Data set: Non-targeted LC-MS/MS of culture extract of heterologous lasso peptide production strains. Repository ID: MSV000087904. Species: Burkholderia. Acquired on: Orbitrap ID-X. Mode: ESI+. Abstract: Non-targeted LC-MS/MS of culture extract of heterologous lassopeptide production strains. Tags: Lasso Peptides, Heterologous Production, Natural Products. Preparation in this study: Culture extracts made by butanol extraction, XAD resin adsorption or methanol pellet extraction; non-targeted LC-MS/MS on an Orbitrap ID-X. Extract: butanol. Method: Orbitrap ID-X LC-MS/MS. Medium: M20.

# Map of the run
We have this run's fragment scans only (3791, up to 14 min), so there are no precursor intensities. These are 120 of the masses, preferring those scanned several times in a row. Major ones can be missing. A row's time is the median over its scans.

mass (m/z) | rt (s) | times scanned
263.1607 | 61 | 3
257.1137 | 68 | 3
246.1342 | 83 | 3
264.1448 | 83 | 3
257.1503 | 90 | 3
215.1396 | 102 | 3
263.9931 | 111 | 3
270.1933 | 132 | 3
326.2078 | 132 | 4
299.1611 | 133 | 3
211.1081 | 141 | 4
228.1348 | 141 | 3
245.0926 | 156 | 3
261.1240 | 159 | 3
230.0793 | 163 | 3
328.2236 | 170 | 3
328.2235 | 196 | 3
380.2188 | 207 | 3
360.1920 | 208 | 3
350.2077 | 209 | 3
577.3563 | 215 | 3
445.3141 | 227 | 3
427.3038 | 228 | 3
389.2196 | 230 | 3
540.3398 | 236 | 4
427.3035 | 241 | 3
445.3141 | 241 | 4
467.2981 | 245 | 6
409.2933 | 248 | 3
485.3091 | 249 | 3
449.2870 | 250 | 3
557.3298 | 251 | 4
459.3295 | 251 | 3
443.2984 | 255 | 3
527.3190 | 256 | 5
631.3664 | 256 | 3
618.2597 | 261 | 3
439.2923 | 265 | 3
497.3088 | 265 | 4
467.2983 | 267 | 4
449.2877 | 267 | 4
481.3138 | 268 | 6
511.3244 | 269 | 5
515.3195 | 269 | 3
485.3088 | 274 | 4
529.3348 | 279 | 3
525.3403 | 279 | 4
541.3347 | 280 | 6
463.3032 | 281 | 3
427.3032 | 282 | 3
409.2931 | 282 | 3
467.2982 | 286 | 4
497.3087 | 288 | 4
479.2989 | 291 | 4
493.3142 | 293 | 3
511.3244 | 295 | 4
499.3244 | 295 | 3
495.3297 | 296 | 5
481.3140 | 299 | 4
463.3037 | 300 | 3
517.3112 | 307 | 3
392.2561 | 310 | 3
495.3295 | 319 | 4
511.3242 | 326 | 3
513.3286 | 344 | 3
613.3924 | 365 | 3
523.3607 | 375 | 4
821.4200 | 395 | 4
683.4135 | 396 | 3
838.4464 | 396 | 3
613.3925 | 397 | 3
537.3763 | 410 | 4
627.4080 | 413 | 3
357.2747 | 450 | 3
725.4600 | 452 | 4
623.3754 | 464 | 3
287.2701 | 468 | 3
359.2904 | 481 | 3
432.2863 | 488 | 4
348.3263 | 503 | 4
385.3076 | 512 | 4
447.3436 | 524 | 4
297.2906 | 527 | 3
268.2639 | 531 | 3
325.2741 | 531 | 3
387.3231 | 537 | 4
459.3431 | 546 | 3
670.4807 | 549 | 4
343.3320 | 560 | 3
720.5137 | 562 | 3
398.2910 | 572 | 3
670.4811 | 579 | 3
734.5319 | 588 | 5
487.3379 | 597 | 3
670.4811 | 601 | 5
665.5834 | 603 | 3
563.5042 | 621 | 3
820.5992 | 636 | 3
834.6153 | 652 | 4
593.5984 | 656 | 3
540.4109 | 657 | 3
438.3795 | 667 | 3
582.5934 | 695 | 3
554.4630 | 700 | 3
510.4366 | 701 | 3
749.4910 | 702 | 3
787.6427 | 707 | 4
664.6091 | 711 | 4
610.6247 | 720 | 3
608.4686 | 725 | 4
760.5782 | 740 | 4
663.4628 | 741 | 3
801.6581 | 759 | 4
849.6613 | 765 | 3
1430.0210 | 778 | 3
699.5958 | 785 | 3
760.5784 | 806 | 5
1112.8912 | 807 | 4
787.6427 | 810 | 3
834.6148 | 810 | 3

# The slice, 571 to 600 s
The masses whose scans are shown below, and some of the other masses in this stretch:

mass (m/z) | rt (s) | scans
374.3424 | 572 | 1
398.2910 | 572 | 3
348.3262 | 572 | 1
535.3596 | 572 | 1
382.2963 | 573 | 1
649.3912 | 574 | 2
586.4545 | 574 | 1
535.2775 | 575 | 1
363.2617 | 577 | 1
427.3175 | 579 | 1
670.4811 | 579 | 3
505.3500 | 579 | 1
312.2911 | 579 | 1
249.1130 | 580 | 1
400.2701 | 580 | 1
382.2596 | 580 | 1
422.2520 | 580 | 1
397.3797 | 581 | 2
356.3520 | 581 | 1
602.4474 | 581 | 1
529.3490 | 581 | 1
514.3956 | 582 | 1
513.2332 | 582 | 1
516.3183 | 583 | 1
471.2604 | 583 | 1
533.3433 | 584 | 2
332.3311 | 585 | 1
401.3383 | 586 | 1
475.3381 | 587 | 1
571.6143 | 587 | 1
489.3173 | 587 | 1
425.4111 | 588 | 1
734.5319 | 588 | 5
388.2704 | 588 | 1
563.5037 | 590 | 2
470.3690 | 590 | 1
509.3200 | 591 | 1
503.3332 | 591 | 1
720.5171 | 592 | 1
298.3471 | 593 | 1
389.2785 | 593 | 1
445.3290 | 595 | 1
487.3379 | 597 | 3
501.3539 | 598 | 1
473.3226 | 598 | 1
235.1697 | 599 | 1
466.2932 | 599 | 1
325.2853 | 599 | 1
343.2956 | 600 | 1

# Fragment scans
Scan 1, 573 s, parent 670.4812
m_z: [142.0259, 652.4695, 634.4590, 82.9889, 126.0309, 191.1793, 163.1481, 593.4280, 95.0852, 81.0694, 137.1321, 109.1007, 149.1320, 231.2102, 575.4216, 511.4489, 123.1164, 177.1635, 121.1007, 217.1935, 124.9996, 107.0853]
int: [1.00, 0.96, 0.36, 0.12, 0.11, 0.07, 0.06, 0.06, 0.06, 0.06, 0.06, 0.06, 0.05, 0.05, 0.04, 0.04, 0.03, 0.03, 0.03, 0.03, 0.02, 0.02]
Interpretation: Formula only (level 4): C37H68NO7P, [M+H]+.
Fragment ions: 652.4695 C37H67NO6P+ | 634.4590 C37H65NO5P+ | 575.4216 C35H60O4P+ | 231.2102 C17H27+ | 191.1793 C14H23+ | 163.1481 C12H19+ | 149.1320 C11H17+ | 142.0259 C2H9NO4P+ | 137.1321 C10H17+ | 126.0309 C2H9NO3P+ | 109.1007 C8H13+ | 95.0852 C7H11+ | 82.9889 H4O3P+ | 81.0694 C6H9+

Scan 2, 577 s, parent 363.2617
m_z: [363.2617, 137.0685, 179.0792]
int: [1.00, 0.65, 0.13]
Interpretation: Composition C19H36N2NaO3+; not identified further. Estimated probability 0.95. Class: Carboxylic acids and derivatives. This ion alone may not settle the call.
Fragment ions: 363.2617 C19H36N2NaO3+ (precursor) | 179.0792 C7H12N2NaO2+ | 137.0685 C5H10N2NaO+

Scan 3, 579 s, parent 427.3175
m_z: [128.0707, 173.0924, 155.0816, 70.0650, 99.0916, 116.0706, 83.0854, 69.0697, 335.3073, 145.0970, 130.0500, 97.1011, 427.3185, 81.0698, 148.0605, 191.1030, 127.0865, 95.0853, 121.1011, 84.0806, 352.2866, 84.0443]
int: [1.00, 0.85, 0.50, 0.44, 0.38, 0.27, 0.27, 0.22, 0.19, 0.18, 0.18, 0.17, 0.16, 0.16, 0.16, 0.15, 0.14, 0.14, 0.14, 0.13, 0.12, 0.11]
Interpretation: C23H43N2O5+; most likely C23H42N2O5 as [M+H]+. No structure assigned. Estimated probability 0.85. Class: Carboxylic acids and derivatives.
Fragment ions: 427.3185 C23H43N2O5+ (precursor) | 335.3073 C21H39N2O+ | 191.1030 C7H15N2O4+ | 173.0924 C7H13N2O3+ | 155.0816 C7H11N2O2+ | 148.0605 C5H10NO4+ | 145.0970 C6H13N2O2+ | 130.0500 C5H8NO3+ | 128.0707 C6H10NO2+ | 127.0865 C6H11N2O+ | 121.1011 C9H13+ | 116.0706 C5H10NO2+ | 99.0916 C5H11N2+ | 97.1011 C7H13+ | 95.0853 C7H11+ | 84.0806 C5H10N+ | 84.0443 C4H6NO+ | 83.0854 C6H11+ | 81.0698 C6H9+ | 70.0650 C4H8N+ | 69.0697 C5H9+

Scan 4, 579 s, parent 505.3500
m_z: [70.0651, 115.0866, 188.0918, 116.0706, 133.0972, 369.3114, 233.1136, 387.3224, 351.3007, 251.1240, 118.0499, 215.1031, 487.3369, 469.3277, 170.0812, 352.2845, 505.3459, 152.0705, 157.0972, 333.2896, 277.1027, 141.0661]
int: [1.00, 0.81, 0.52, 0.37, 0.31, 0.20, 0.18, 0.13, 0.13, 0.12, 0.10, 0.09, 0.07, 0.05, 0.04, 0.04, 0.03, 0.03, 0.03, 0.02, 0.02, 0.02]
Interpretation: Ranked ion formulas (unconfirmed): C25H49N2O8+, score 0.65. The first would be C25H48N2O8 as [M+H]+. If C25H49N2O8+: peaks explained: 487.3369 C25H47N2O7+, 469.3277 C25H45N2O6+, 387.3224 C21H43N2O4+, 369.3114 C21H41N2O3+, 352.2845 C21H38NO3+, 351.3007 C21H39N2O2+, 251.1240 C9H19N2O6+, 233.1136 C9H17N2O5+, 215.1031 C9H15N2O4+, 188.0918 C8H14NO4+, 170.0812 C8H12NO3+, 133.0972 C5H13N2O2+, 118.0499 C4H8NO3+, 116.0706 C5H10NO2+, 115.0866 C5H11N2O+, 70.0651 C4H8N+. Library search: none.

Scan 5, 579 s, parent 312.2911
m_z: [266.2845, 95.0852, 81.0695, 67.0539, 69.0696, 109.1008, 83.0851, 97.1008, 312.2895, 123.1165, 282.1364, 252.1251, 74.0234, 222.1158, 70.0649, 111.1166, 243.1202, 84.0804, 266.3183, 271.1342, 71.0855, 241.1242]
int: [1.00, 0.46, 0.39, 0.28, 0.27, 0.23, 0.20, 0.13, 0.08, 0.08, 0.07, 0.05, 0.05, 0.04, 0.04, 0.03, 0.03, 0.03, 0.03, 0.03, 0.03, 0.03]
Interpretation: C19H38NO2+; most likely C19H37NO2 as [M+H]+. No structure assigned. Estimated probability 0.91. Class: Carboxylic acids and derivatives.
Fragment ions: 312.2895 C19H38NO2+ (precursor) | 266.2845 C18H36N+ | 123.1165 C9H15+ | 109.1008 C8H13+ | 97.1008 C7H13+ | 95.0852 C7H11+ | 83.0851 C6H11+ | 81.0695 C6H9+ | 74.0234 C2H4NO2+ | 69.0696 C5H9+ | 67.0539 C5H7+

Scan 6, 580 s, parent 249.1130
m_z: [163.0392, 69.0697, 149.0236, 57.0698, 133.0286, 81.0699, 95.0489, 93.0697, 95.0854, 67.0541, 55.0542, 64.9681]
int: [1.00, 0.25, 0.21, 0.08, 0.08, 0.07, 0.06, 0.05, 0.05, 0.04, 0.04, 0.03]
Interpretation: C14H17O4+; most likely C14H16O4 as [M+H]+. No structure assigned. Estimated probability 0.72. Class: Benzene and substituted derivatives.
Ranked candidates for C14H16O4 [M+H]+: C=C(C)CCOC(=O)c1ccccc1C(=O)OC, p=0.08 | C=CCCCOC(=O)c1ccccc1C(=O)OC (in silico), p=0.04 | not listed, p=0.88
Fragment ions: 163.0392 C9H7O3+ | 149.0236 C8H5O3+ | 133.0286 C8H5O2+ | 95.0854 C7H11+ | 95.0489 C6H7O+ | 93.0697 C7H9+ | 81.0699 C6H9+ | 69.0697 C5H9+ | 67.0541 C5H7+ | 57.0698 C4H9+

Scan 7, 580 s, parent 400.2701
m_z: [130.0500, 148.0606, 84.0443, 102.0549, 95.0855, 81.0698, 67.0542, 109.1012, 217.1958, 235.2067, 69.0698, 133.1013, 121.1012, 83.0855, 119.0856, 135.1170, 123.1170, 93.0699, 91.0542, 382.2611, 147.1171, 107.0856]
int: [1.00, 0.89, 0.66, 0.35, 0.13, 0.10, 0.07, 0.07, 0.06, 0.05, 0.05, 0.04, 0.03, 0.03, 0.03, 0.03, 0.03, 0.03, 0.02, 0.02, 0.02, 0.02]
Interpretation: C21H38NO6+; most likely C21H37NO6 as [M+H]+. No structure assigned. Estimated probability 0.95. Class: Carboxylic acids and derivatives.
Fragment ions: 235.2067 C16H27O+ | 217.1958 C16H25+ | 148.0606 C5H10NO4+ | 133.1013 C10H13+ | 130.0500 C5H8NO3+ | 109.1012 C8H13+ | 102.0549 C4H8NO2+ | 95.0855 C7H11+ | 84.0443 C4H6NO+ | 81.0698 C6H9+ | 69.0698 C5H9+ | 67.0542 C5H7+

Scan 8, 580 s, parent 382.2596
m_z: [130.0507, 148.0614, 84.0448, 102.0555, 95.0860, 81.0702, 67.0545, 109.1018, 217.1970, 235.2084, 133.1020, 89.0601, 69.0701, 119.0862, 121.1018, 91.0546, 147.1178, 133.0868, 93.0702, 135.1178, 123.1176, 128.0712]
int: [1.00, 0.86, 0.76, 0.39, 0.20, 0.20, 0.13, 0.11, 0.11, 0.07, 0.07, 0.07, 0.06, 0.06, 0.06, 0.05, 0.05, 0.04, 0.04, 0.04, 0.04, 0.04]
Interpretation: Comes out with scan 7, and the two masses fit one molecule, C21H37NO6, as [M+H]+ there and [M+H-H2O]+ here. That would make the ion C21H36NO5+.
Fragment ions: 148.0614 C5H10NO4+ | 147.1178 C11H15+ | 135.1178 C10H15+ | 133.1020 C10H13+ | 130.0507 C5H8NO3+ | 123.1176 C9H15+ | 121.1018 C9H13+ | 119.0862 C9H11+ | 109.1018 C8H13+ | 102.0555 C4H8NO2+ | 95.0860 C7H11+ | 93.0702 C7H9+ | 91.0546 C7H7+ | 84.0448 C4H6NO+ | 81.0702 C6H9+ | 69.0701 C5H9+ | 67.0545 C5H7+

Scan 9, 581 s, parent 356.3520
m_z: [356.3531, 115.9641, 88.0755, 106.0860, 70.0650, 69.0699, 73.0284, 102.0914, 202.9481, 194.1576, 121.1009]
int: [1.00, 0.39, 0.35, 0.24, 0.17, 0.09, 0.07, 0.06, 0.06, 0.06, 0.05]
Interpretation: Ion formula probably C22H46NO2+. Estimated probability 0.57.
Ranked candidates for C22H45NO2 [M+H]+: n-oleyldiethanolamine, CCCCCCCCC=CCCCCCCCCN(CCO)CCO, p=0.52 | not listed, p=0.48
Fragment ions: 356.3531 C22H46NO2+ (precursor) | 121.1009 C9H13+ | 106.0860 C4H12NO2+ | 102.0914 C5H12NO+ | 88.0755 C4H10NO+ | 73.0284 C3H5O2+ | 70.0650 C4H8N+ | 69.0699 C5H9+

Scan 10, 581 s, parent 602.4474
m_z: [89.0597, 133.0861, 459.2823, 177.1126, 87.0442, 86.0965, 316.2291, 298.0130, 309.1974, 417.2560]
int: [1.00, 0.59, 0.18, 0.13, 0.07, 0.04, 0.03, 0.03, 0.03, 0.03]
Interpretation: C29H64NO11+; most likely C29H60O11 as [M+NH4]+. No structure assigned. Estimated probability 0.98. Class: Organooxygen compounds.
Ranked candidates for C29H60O11 [M+NH4]+: CCCCCCCCCOCCOCCOCCOCCOCCOCCOCCOCCOCCOCCO, p=0.18 | CCCCCCCC(C)OCCOCCOCCOCCOCCOCCOCCOCCOCCOCCO (in silico), p=0.03 | not listed, p=0.79
Fragment ions: 177.1126 C8H17O4+ | 133.0861 C6H13O3+ | 89.0597 C4H9O2+ | 87.0442 C4H7O2+

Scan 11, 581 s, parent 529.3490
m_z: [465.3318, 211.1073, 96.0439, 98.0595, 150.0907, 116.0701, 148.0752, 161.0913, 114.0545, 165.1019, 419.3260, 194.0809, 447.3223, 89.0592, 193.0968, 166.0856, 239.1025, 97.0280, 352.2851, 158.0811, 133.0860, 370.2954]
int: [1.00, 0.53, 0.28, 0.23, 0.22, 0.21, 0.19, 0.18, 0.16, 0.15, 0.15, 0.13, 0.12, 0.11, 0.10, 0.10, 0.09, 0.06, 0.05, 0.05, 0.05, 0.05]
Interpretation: C27H49N2O8+; most likely C27H48N2O8 as [M+H]+. No structure assigned. Estimated probability 0.77.
Fragment ions: 465.3318 C26H45N2O5+ | 447.3223 C26H43N2O4+ | 419.3260 C25H43N2O3+ | 370.2954 C21H40NO4+ | 352.2851 C21H38NO3+ | 239.1025 C11H15N2O4+ | 211.1073 C10H15N2O3+ | 194.0809 C10H12NO3+ | 193.0968 C10H13N2O2+ | 166.0856 C9H12NO2+ | 165.1019 C9H13N2O+ | 161.0913 C6H13N2O3+ | 158.0811 C7H12NO3+ | 150.0907 C9H12NO+ | 148.0752 C9H10NO+ | 116.0701 C5H10NO2+ | 114.0545 C5H8NO2+ | 98.0595 C5H8NO+ | 97.0280 C5H5O2+ | 96.0439 C5H6NO+

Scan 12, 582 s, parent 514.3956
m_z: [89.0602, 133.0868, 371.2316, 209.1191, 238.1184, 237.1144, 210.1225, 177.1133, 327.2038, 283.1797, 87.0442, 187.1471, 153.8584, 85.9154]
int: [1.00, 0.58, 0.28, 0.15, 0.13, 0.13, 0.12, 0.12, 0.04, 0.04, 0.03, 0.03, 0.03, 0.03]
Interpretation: Tentatively CCCCCCCCCOCCOCCOCCOCCOCCOCCOCCOCCO (C25H52O9, [M+NH4]+). Estimated probability 0.58. Class: Organooxygen compounds. This scan alone may not settle the call.
Ranked candidates for C25H52O9 [M+NH4]+: CCCCCCCCCOCCOCCOCCOCCOCCOCCOCCOCCO, p=0.58 | not listed, p=0.42
Fragment ions: 133.0868 C6H13O3+ | 89.0602 C4H9O2+

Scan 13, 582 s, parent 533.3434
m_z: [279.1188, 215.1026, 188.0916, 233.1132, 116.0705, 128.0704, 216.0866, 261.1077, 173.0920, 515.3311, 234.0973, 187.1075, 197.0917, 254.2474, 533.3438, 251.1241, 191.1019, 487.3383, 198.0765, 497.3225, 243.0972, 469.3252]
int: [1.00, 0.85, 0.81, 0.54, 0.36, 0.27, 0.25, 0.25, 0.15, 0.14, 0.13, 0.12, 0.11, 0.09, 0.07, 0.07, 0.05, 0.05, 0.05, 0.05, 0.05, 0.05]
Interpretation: Mass differences fit H2O to 515.3311. Ranked ion formulas (unconfirmed): C26H49N2O9+, score 0.84. The first would be C26H48N2O9 as [M+H]+. If C26H49N2O9+: peaks explained: 515.3311 C26H47N2O8+, 497.3225 C26H45N2O7+, 487.3383 C25H47N2O7+, 279.1188 C10H19N2O7+, 261.1077 C10H17N2O6+, 254.2474 C16H32NO+, 251.1241 C9H19N2O6+, 243.0972 C10H15N2O5+, 234.0973 C9H16NO6+, 233.1132 C9H17N2O5+, 216.0866 C9H14NO5+, 215.1026 C9H15N2O4+, 198.0765 C9H12NO4+, 197.0917 C9H13N2O3+, 191.1019 C7H15N2O4+, 188.0916 C8H14NO4+, 187.1075 C8H15N2O3+, 173.0920 C7H13N2O3+, 128.0704 C6H10NO2+, 116.0705 C5H10NO2+. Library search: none.

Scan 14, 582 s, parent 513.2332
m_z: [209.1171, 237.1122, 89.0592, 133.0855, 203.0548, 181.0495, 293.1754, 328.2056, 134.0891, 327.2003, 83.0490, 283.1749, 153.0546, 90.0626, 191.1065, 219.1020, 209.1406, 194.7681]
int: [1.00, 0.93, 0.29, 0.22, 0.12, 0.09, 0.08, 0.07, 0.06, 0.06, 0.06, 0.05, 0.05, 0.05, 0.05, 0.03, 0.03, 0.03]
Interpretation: Ranked ion formulas (unconfirmed): C25H37O11+, score 0.77. If C25H37O11+: assigned product ions: 327.2003 C14H31O8+, 293.1754 C17H25O4+, 283.1749 C12H27O7+, 237.1122 C13H17O4+, 209.1171 C12H17O3+, 203.0548 C8H11O6+, 191.1065 C12H15O2+, 181.0495 C9H9O4+, 153.0546 C8H9O3+, 133.0855 C6H13O3+, 89.0592 C4H9O2+, 83.0490 C5H7O+. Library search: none.

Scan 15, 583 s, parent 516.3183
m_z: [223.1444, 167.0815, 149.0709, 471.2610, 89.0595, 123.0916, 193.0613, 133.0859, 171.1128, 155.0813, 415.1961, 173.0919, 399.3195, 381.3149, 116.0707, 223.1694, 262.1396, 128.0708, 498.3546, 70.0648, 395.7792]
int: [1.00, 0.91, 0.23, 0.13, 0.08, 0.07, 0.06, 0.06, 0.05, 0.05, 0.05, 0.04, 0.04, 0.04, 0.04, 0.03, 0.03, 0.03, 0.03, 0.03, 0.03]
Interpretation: Mass differences fit C2H7N to 471.2610. Small ions: 171.1128 C8H15N2O2+, 167.0815 C8H11N2O2+, 133.0859 C6H13O3+, 123.0916 C7H11N2+, 89.0595 C4H9O2+. No formula scored well. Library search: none.

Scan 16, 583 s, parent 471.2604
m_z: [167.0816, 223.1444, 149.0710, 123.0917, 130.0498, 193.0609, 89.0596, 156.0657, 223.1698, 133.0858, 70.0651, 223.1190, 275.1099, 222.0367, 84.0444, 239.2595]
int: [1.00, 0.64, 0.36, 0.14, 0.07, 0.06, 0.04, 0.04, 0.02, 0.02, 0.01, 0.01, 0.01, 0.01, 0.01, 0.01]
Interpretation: Ion formula probably C25H35N4O5+. Estimated probability 0.76. Class: Benzene and substituted derivatives.
Fragment ions: 223.1444 C12H19N2O2+ | 193.0609 C9H9N2O3+ | 167.0816 C8H11N2O2+ | 149.0710 C8H9N2O+ | 130.0498 C5H8NO3+ | 123.0917 C7H11N2+

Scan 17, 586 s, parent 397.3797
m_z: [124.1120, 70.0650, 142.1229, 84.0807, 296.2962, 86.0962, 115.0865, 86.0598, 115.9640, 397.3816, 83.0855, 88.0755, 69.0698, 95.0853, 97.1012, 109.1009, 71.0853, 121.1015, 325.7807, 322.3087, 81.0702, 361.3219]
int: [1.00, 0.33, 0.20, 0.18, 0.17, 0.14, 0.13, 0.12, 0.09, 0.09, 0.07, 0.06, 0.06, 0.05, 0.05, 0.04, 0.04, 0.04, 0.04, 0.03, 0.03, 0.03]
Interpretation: Composition C24H49N2O2+; not identified further. Estimated probability 0.98.
Fragment ions: 397.3816 C24H49N2O2+ (precursor) | 142.1229 C8H16NO+ | 124.1120 C8H14N+ | 115.0865 C5H11N2O+ | 109.1009 C8H13+ | 97.1012 C7H13+ | 95.0853 C7H11+ | 88.0755 C4H10NO+ | 86.0962 C5H12N+ | 86.0598 C4H8NO+ | 84.0807 C5H10N+ | 83.0855 C6H11+ | 71.0853 C5H11+ | 70.0650 C4H8N+ | 69.0698 C5H9+

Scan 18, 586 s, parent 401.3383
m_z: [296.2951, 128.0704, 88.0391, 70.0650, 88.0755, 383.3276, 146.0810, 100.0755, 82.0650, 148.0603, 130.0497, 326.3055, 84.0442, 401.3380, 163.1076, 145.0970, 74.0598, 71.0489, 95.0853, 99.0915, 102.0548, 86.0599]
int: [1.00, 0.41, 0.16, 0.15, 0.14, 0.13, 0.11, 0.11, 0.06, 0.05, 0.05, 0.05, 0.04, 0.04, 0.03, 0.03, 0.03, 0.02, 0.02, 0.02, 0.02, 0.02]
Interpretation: C22H45N2O4+; most likely C22H44N2O4 as [M+H]+. No structure assigned. Estimated probability 0.99. Class: Carboxylic acids and derivatives.
Fragment ions: 401.3380 C22H45N2O4+ (precursor) | 383.3276 C22H43N2O3+ | 326.3055 C20H40NO2+ | 296.2951 C19H38NO+ | 148.0603 C5H10NO4+ | 146.0810 C6H12NO3+ | 130.0497 C5H8NO3+ | 128.0704 C6H10NO2+ | 100.0755 C5H10NO+ | 88.0755 C4H10NO+ | 88.0391 C3H6NO2+ | 82.0650 C5H8N+ | 70.0650 C4H8N+

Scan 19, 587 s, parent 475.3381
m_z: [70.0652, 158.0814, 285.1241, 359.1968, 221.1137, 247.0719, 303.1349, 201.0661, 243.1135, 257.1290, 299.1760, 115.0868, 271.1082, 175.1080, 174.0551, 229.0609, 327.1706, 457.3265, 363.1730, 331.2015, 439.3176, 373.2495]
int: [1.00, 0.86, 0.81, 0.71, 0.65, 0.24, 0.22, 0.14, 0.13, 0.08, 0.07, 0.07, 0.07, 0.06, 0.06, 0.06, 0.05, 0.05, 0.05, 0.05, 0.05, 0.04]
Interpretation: Small ions: 158.0814 C7H12NO3+, 115.0868 C5H11N2O+, 70.0652 C4H8N+. Commonly read as 70.0652 (proline immonium), though other structures fit. No formula scored well. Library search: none.

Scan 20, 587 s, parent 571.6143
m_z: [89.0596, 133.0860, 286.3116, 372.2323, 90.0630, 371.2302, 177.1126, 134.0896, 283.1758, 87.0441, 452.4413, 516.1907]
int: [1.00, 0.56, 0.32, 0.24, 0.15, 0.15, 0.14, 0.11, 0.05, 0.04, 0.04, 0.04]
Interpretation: Small ions: 133.0860 C6H13O3+, 89.0596 C4H9O2+. Commonly read as 133.0860 (polyethylene glycol unit), 89.0596 (polyethylene glycol unit), though other structures fit. No formula scored well. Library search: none.

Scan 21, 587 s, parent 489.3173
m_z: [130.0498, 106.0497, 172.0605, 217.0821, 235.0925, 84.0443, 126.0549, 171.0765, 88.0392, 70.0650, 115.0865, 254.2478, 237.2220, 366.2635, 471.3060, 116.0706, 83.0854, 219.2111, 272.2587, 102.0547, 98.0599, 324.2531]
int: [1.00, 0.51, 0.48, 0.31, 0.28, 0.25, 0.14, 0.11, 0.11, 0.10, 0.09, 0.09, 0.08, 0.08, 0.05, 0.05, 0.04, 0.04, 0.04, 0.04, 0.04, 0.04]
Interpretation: C24H45N2O8+; most likely C24H44N2O8 as [M+H]+. No structure assigned. Estimated probability 1.00. Class: Carboxylic acids and derivatives.
Fragment ions: 471.3060 C24H43N2O7+ | 366.2635 C21H36NO4+ | 254.2478 C16H32NO+ | 237.2220 C16H29O+ | 235.0925 C8H15N2O6+ | 219.2111 C16H27+ | 217.0821 C8H13N2O5+ | 172.0605 C7H10NO4+ | 171.0765 C7H11N2O3+ | 130.0498 C5H8NO3+ | 126.0549 C6H8NO2+ | 116.0706 C5H10NO2+ | 115.0865 C5H11N2O+ | 106.0497 C3H8NO3+ | 88.0392 C3H6NO2+ | 84.0443 C4H6NO+ | 83.0854 C6H11+ | 70.0650 C4H8N+

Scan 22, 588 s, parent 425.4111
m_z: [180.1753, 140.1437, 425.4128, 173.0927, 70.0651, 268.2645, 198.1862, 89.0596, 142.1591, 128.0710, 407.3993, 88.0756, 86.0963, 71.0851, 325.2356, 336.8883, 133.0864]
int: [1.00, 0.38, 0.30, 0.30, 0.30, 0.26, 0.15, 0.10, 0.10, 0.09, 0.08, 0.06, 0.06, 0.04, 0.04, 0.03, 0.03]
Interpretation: Composition C26H53N2O2+; not identified further. Estimated probability 0.99.
Fragment ions: 425.4128 C26H53N2O2+ (precursor) | 407.3993 C26H51N2O+ | 268.2645 C17H34NO+ | 198.1862 C12H24NO+ | 180.1753 C12H22N+ | 142.1591 C9H20N+ | 140.1437 C9H18N+ | 128.0710 C6H10NO2+ | 88.0756 C4H10NO+ | 86.0963 C5H12N+ | 71.0851 C5H11+ | 70.0651 C4H8N+

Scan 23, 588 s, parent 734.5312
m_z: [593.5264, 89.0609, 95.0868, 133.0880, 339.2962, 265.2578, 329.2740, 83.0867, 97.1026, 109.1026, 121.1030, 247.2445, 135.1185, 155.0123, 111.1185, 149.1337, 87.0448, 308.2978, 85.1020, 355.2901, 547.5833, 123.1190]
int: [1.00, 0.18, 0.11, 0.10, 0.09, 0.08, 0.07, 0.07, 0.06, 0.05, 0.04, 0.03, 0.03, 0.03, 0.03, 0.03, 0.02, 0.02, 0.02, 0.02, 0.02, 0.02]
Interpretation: Ion formula probably C35H76NO14+. This scan alone may not settle the call.

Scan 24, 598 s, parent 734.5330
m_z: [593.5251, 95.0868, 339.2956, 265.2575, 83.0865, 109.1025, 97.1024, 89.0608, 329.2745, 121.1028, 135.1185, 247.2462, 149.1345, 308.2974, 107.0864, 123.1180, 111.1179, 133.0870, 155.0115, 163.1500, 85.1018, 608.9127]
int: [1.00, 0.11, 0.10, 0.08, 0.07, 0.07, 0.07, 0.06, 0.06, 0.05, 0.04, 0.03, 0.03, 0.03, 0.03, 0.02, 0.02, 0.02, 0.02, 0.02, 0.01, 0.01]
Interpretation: Ion formula probably C39H77NO9P+. This ion alone may not settle the call. Estimated probability 0.60.
Fragment ions: 593.5251 C34H74O5P+ | 83.0865 C6H11+

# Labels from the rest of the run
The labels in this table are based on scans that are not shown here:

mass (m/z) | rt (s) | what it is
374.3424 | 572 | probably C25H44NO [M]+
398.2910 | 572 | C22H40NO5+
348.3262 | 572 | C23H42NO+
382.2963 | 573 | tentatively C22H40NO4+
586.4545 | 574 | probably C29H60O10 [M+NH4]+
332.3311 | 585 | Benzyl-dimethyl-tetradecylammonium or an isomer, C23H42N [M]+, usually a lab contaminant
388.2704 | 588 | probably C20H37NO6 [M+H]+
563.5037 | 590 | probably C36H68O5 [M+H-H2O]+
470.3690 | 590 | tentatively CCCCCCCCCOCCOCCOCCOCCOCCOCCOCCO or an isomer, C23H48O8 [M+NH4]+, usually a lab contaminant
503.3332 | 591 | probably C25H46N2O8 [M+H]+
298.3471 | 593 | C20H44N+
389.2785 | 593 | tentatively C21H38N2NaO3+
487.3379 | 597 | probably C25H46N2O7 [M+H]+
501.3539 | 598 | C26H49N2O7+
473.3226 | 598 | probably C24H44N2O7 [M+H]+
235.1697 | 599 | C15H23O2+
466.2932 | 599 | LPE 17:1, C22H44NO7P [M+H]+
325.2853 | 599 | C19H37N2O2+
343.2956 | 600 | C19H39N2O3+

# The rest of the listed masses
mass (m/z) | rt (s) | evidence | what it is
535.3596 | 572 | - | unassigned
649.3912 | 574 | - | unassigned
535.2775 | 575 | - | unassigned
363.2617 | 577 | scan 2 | probably C19H36N2NaO3+
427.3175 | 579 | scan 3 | probably C23H42N2O5 [M+H]+
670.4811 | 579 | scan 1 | probably C37H68NO7P [M+H]+
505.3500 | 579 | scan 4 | unassigned
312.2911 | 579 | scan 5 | probably C19H37NO2 [M+H]+
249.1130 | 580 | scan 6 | probably C14H16O4 [M+H]+
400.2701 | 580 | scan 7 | probably C21H37NO6 [M+H]+
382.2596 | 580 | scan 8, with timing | probably [M+H-H2O]+ of the molecule that gives 400.2701 (C21H37NO6)
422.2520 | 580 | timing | probably [M+Na]+ of the molecule that gives 400.2701 (C21H37NO6)
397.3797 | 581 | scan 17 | C24H49N2O2+
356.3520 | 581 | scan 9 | tentatively C22H46NO2+
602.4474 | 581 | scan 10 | probably C29H60O11 [M+NH4]+
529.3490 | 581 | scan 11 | probably C27H48N2O8 [M+H]+
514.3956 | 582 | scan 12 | tentatively CCCCCCCCCOCCOCCOCCOCCOCCOCCOCCOCCO, C25H52O9 [M+NH4]+, usually a lab contaminant
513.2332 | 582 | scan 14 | unassigned
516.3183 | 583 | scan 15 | unassigned
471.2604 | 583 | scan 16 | tentatively C25H35N4O5+
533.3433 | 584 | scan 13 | unassigned
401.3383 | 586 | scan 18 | probably C22H44N2O4 [M+H]+
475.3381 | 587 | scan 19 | unassigned
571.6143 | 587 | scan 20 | unassigned
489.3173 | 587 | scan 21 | probably C24H44N2O8 [M+H]+
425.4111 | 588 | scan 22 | C26H53N2O2+
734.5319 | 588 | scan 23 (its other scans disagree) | tentatively C35H76NO14+
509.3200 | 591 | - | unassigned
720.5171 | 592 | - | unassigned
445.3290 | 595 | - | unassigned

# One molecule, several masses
- At 580 s, 3 masses probably come from one molecule, C21H37NO6: 400.2701 [M+H]+, 422.2520 [M+Na]+ and 382.2596 [M+H-H2O]+.